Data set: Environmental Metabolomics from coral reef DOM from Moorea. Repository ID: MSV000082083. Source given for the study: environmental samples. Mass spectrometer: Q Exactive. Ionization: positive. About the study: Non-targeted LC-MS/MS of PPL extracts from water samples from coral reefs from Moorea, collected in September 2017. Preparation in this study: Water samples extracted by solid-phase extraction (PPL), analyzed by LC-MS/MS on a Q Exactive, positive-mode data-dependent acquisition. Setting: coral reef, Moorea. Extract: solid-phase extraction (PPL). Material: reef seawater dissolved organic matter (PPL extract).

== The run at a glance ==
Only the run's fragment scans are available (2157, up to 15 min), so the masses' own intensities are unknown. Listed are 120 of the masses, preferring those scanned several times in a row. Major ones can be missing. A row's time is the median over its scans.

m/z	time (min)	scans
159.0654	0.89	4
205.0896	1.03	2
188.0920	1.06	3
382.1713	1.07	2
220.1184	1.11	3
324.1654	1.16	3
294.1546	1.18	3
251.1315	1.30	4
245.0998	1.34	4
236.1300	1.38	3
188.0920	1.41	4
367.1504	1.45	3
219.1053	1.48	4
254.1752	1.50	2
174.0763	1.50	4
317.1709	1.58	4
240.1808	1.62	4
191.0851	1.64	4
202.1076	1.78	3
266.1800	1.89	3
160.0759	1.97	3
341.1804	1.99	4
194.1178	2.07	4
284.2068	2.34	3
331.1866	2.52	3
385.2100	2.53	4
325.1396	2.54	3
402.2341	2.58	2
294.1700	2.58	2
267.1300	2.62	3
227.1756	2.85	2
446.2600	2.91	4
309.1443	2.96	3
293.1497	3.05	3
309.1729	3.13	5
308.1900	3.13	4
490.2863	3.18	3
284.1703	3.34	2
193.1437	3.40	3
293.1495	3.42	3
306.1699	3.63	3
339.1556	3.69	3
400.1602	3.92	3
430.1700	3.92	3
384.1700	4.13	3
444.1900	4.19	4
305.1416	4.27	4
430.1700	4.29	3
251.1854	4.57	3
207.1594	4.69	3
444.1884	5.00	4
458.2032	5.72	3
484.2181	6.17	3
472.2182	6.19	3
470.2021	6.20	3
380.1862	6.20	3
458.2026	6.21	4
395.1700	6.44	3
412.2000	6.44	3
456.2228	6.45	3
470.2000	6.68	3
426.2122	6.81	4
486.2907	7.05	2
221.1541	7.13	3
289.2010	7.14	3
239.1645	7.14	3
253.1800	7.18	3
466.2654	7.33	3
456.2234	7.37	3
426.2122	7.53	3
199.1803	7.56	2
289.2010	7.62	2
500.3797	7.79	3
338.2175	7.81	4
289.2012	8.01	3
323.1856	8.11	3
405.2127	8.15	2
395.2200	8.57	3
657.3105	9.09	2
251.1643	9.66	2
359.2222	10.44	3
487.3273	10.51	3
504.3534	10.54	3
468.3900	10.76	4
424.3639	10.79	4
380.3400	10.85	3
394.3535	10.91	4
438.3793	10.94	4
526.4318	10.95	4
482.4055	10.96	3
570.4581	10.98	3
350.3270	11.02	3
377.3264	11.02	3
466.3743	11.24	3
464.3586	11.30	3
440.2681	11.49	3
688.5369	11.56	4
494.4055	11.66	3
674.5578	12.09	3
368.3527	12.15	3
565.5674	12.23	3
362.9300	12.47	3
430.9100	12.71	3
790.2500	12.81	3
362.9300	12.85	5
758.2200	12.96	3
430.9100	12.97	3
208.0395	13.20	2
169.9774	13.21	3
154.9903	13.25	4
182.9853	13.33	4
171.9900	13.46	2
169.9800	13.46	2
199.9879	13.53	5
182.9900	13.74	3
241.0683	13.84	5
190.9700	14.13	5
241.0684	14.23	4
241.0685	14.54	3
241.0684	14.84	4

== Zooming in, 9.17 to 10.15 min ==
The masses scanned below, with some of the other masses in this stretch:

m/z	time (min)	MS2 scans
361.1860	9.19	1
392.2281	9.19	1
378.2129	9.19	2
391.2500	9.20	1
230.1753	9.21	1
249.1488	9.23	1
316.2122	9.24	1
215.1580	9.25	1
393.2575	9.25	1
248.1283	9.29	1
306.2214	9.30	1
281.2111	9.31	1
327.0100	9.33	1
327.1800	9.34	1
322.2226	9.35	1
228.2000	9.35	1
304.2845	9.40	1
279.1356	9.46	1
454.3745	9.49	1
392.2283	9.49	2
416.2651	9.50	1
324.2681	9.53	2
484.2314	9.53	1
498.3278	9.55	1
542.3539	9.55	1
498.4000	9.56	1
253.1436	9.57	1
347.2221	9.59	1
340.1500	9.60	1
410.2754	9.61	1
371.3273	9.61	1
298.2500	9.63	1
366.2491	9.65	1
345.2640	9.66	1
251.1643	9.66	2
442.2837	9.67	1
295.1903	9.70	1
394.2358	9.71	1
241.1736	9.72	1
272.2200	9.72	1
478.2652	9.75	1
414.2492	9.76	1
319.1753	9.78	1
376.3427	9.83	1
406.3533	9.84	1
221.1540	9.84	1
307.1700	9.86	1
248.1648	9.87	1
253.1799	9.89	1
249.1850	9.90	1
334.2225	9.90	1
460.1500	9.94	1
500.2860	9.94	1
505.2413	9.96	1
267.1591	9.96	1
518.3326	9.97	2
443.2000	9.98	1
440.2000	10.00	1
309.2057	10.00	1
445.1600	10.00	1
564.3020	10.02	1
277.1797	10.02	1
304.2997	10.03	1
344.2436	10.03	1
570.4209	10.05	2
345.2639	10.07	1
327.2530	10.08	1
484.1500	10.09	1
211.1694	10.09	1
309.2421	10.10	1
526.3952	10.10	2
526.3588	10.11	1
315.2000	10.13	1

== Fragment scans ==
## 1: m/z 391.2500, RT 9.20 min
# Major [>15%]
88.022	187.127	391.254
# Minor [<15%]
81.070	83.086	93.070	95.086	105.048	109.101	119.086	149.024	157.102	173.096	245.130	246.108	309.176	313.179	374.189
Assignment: Low-mass fragments fit 109.101 C8H13+, 95.086 C7H11+, 93.070 C7H9+, 83.086 C6H11+, 81.070 C6H9+.

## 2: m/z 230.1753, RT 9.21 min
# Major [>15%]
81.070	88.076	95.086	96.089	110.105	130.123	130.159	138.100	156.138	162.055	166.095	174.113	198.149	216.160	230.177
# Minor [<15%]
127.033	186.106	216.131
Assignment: Losses from the precursor: CH4O to 198.149, C4H8 to 174.113. Ion C12H24NO3+, likely [M+H]+ of C12H23NO3; structure open.
Chance of each structure for C12H23NO3 [M+H]+:
  Icaridin, CCC(C)OC(=O)N1CCCCC1CCO, p=0.32
  not listed, p=0.68

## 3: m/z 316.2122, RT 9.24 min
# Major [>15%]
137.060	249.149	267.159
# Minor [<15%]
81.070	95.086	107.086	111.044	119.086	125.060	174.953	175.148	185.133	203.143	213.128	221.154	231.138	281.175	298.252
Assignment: Ion C16H30NO5+, likely [M+NH4]+ of C16H26O5; structure open.
Chance of each structure for C16H26O5 [M+NH4]+:
  9-(2-methoxy-3,4-dimethyl-5-oxofuran-2-yl)nonanoic acid, COC1(CCCCCCCCC(=O)O)OC(=O)C(C)=C1C (in silico), p=0.10
  not listed, p=0.90

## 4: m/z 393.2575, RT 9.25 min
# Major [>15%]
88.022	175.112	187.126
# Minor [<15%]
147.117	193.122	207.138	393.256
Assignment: Ion formula probably C22H37N2O2S+. This ion alone may not settle the call.

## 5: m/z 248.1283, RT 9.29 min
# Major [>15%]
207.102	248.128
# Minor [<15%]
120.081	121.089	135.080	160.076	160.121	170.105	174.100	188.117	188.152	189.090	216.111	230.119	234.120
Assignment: The ion is C14H18NO3+.

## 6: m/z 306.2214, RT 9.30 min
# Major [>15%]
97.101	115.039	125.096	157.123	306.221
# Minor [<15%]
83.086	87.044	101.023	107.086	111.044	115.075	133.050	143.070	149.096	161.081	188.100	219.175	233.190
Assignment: Low-mass fragments fit 157.123 C9H17O2+, 107.086 C8H11+, 97.101 C7H13+, 87.044 C4H7O2+, 83.086 C6H11+.

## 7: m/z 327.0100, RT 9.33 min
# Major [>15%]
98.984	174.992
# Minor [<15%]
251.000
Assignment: Ion formula probably C9H19Cl3O4P+.
Chance of each structure for C9H18Cl3O4P [M+H]+:
  Tris(2-chloropropyl) phosphate, CC(Cl)COP(=O)(OCC(C)Cl)OCC(C)Cl, p=0.39
  Tris(1-chloro-2-propyl)phosphate, CC(CCl)OP(=O)(OC(C)CCl)OC(C)CCl, p=0.17
  bis(1-chloropropan-2-yl) 2-chloropropyl phosphate, CC(Cl)COP(=O)(OC(C)CCl)OC(C)CCl, p=0.06
  1-chloropropan-2-yl bis(2-chloropropyl) phosphate, CC(Cl)COP(=O)(OCC(C)Cl)OC(C)CCl, p=0.04
  Tris(3-chloropropyl) phosphate, O=P(OCCCCl)(OCCCCl)OCCCCl, p=0.04
  not listed, p=0.30

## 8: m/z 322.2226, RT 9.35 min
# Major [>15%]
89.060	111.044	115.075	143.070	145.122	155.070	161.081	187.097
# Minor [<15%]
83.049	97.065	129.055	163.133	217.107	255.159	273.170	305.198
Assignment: The ion is C15H32NO6+.

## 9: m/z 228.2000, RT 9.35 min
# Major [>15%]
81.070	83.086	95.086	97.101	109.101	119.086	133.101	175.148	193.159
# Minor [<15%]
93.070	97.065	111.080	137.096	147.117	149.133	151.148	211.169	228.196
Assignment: No confident match or formula.

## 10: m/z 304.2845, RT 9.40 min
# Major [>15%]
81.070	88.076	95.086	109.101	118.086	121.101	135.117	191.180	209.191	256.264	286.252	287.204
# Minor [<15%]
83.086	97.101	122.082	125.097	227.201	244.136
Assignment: Low-mass fragments fit 118.086 C5H12NO2+, 97.101 C7H13+, 95.086 C7H11+, 88.076 C4H10NO+, 81.070 C6H9+.

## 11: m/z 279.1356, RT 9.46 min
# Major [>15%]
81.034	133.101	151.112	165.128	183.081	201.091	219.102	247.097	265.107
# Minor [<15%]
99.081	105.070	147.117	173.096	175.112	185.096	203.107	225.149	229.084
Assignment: Ion formula probably C17H20NaO2+. This ion alone may not settle the call.

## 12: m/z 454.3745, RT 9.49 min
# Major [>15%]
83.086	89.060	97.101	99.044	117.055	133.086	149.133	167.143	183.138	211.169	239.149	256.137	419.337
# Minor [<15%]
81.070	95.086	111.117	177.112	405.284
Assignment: Losses from the precursor: H2O + NH3 to 419.337. [M+NH4]+ of C23H48O7; a weak lead is CCCCCCCCCCCOCCOCCOCCOCCOCCOCCO or something close to it.

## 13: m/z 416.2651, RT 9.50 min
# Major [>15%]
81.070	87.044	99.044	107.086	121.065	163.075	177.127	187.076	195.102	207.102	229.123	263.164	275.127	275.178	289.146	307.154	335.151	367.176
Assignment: Ion formula probably C21H38NO7+.

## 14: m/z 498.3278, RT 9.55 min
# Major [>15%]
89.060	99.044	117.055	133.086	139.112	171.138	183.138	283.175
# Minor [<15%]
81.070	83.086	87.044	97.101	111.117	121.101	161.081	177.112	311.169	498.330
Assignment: Ion C23H48NO10+, likely [M+NH4]+ of C23H44O10; structure open.

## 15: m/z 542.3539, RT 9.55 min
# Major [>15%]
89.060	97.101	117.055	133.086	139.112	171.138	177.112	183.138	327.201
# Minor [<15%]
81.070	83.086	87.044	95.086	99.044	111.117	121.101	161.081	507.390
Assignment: Ion C25H52NO11+, likely [M+NH4]+ of C25H48O11; structure open.

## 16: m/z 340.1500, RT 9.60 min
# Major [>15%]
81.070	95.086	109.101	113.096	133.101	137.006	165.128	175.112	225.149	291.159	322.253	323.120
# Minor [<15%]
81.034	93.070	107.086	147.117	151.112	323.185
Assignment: Ion formula probably C15H22N3O6+. The call may need more than this one scan.

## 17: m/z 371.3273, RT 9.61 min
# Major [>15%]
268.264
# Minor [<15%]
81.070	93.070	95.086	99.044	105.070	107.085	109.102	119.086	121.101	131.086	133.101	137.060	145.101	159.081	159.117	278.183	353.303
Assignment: The ion is C21H43N2O3+.

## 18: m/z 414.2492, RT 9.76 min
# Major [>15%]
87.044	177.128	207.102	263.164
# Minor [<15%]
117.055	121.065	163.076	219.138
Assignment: The ion is C21H36NO7+. Likely class: Benzene and substituted derivatives.

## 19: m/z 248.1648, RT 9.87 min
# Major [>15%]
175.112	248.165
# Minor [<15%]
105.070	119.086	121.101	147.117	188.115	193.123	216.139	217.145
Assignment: The ion is C15H22NO2+.

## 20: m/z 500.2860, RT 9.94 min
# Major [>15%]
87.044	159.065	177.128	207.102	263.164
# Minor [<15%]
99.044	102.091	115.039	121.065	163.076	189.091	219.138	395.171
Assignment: Ion C25H42NO9+, likely [M+NH4]+ of C25H38O9; structure open.

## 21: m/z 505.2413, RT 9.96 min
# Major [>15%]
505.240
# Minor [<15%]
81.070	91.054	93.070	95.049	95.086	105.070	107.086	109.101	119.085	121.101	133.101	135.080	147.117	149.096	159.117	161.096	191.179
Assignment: Comes out with scan 20, and together they fit one molecule, C25H38O9, as [M+NH4]+ there and [M+Na]+ here. That would make the ion C25H38NaO9+.

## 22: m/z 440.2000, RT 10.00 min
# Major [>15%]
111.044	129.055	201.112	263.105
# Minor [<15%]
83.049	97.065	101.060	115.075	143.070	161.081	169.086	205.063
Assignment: Low-mass fragments fit 143.070 C7H11O3+, 129.055 C6H9O3+, 115.075 C6H11O2+, 111.044 C6H7O2+, 101.060 C5H9O2+.

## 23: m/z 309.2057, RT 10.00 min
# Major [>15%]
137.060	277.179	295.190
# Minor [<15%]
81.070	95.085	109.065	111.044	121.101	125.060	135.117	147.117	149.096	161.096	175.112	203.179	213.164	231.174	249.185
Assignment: Losses from the precursor: CH4O to 277.179, C2H4O2 to 249.185. Ion C18H29O4+, likely [M+H]+ of C18H28O4; structure open.

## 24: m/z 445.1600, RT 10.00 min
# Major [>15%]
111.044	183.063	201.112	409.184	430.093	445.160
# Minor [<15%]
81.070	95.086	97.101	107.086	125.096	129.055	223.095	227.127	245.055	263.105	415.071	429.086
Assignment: Losses from the precursor: HCl to 409.184. Ion C19H31ClNaO8+, likely [M+Na]+ of C19H31ClO8; structure open.

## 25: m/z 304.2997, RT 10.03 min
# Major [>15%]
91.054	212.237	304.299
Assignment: Benzododecinium, CCCCCCCCCCCC[N+](C)(C)Cc1ccccc1 or a close isomer (C21H38N, [M]+).

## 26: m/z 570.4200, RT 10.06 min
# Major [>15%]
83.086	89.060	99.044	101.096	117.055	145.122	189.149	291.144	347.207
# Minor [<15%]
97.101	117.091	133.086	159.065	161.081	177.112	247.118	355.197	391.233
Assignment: Ion C28H60NO10+, likely [M+NH4]+ of C28H56O10; structure open.

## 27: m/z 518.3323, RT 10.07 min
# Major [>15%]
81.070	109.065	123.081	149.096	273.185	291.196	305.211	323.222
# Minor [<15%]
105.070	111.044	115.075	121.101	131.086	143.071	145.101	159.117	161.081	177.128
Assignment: Ion C26H48NO9+, likely [M+NH4]+ of C26H44O9; structure open.

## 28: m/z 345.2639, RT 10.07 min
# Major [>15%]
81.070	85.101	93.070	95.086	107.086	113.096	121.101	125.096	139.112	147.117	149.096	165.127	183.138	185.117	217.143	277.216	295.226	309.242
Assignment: Losses from the precursor: 2 H2O to 309.242. Tentatively the lipid FA 18:1;O3 methyl ester (C19H36O5, [M+H]+).

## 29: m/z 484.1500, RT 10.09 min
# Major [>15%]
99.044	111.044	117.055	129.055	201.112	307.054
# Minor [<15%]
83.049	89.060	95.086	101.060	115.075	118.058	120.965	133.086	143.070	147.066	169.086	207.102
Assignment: Low-mass fragments fit 129.055 C6H9O3+, 117.055 C5H9O3+, 111.044 C6H7O2+, 99.044 C5H7O2+, 89.060 C4H9O2+.

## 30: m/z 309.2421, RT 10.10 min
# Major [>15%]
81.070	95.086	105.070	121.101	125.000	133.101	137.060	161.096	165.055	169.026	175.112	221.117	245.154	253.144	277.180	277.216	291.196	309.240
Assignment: Elutes with scan 28, and together they fit one molecule, C19H36O5, as [M+H]+ there and [M+H-2H2O]+ here. Going by this scan only: Losses from the precursor: CH4O to 277.216. Low-mass fragments fit 137.060 C8H9O2+, 133.101 C10H13+, 121.101 C9H13+, 95.086 C7H11+, 81.070 C6H9+.

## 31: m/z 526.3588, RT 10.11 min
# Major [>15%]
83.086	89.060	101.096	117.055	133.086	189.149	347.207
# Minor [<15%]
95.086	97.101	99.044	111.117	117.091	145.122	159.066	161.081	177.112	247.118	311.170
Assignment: Ion C25H52NO10+, likely [M+NH4]+ of C25H48O10; structure open.
Chance of each structure for C25H48O10 [M+NH4]+:
  bis[2-[2-(2-butoxyethoxy)ethoxy]ethyl] pentanedioate, CCCCOCCOCCOCCOC(=O)CCCC(=O)OCCOCCOCCOCCCC, p=0.18
  not listed, p=0.82

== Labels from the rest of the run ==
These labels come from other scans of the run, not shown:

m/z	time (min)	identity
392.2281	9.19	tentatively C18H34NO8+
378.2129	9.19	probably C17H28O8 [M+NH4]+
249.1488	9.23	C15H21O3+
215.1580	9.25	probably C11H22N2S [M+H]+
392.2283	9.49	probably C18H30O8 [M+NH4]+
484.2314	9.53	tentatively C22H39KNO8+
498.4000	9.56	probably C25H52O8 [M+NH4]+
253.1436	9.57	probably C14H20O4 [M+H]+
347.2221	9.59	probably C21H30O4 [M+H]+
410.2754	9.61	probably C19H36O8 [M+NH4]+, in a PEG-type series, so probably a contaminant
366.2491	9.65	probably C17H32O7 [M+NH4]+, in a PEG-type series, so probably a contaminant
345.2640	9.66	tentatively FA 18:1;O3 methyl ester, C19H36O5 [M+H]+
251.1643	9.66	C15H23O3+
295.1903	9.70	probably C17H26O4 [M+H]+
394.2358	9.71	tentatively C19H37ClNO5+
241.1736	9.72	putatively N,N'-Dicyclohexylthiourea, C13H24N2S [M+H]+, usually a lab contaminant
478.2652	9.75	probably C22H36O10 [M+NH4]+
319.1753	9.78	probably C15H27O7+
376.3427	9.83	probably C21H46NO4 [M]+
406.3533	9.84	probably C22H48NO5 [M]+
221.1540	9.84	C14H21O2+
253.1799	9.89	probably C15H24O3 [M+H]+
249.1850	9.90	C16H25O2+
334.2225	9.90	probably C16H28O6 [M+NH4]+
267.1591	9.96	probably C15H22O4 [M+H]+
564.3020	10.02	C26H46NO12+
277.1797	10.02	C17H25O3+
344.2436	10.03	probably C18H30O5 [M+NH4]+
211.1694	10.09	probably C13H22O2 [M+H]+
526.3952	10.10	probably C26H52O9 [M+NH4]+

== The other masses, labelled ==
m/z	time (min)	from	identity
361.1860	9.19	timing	probably [M+H]+ of the molecule that gives 378.2129 (C17H28O8)
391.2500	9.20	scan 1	unassigned
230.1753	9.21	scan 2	probably C12H23NO3 [M+H]+
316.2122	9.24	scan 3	probably C16H26O5 [M+NH4]+
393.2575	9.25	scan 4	tentatively C22H37N2O2S+
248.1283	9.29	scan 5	C14H18NO3+
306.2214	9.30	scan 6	unassigned
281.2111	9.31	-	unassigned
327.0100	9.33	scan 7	tentatively C9H19Cl3O4P+
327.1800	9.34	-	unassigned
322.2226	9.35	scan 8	C15H32NO6+, in a PEG-type series, so probably a contaminant
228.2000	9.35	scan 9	unassigned
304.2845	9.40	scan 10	unassigned
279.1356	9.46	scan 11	tentatively C17H20NaO2+
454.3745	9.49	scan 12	tentatively CCCCCCCCCCCOCCOCCOCCOCCOCCOCCO or an isomer, C23H48O7 [M+NH4]+, usually a lab contaminant
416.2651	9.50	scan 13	tentatively C21H38NO7+
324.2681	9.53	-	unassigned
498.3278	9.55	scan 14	probably C23H44O10 [M+NH4]+, in a PEG-type series, so probably a contaminant
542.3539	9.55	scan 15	probably C25H48O11 [M+NH4]+, in a PEG-type series, so probably a contaminant
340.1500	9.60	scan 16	tentatively C15H22N3O6+
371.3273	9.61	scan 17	C21H43N2O3+
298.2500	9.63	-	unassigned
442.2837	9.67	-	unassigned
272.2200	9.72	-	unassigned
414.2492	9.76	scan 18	C21H36NO7+
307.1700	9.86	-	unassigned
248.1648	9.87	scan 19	C15H22NO2+
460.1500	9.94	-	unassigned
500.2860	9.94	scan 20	probably C25H38O9 [M+NH4]+
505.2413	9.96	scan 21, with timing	probably [M+Na]+ of the molecule that gives 500.2860 (C25H38O9)
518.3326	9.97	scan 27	probably C26H44O9 [M+NH4]+
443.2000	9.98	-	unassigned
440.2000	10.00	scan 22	unassigned
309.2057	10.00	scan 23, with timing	probably [M+H-H2O]+ of the molecule that gives 344.2436 (C18H30O5)
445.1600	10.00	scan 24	probably C19H31ClO8 [M+Na]+
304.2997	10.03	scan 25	Benzododecinium or an isomer, C21H38N [M]+, usually a lab contaminant
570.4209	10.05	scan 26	probably C28H56O10 [M+NH4]+
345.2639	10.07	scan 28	tentatively FA 18:1;O3 methyl ester, C19H36O5 [M+H]+
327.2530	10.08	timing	probably [M+H-H2O]+ of the molecule that gives 345.2639 (tentatively FA 18:1;O3 methyl ester)
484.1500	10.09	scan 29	unassigned
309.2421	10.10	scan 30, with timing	probably [M+H-2H2O]+ of the molecule that gives 345.2639 (tentatively FA 18:1;O3 methyl ester)
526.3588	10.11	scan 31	probably C25H48O10 [M+NH4]+
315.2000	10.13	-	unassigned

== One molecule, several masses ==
- At 9.19 min, 2 masses probably come from one molecule, C17H28O8: 378.2129 [M+NH4]+ and 361.1860 [M+H]+.
- At 9.94 min, 2 masses probably come from one molecule, C25H38O9: 500.2860 [M+NH4]+ and 505.2413 [M+Na]+.
- At 10.03 min, 2 masses probably come from one molecule, C18H30O5: 344.2436 [M+NH4]+ and 309.2057 [M+H-H2O]+.
- At 10.07 min, 3 masses probably come from one molecule, tentatively FA 18:1;O3 methyl ester (C19H36O5): 345.2639 [M+H]+, 327.2530 [M+H-H2O]+ and 309.2421 [M+H-2H2O]+.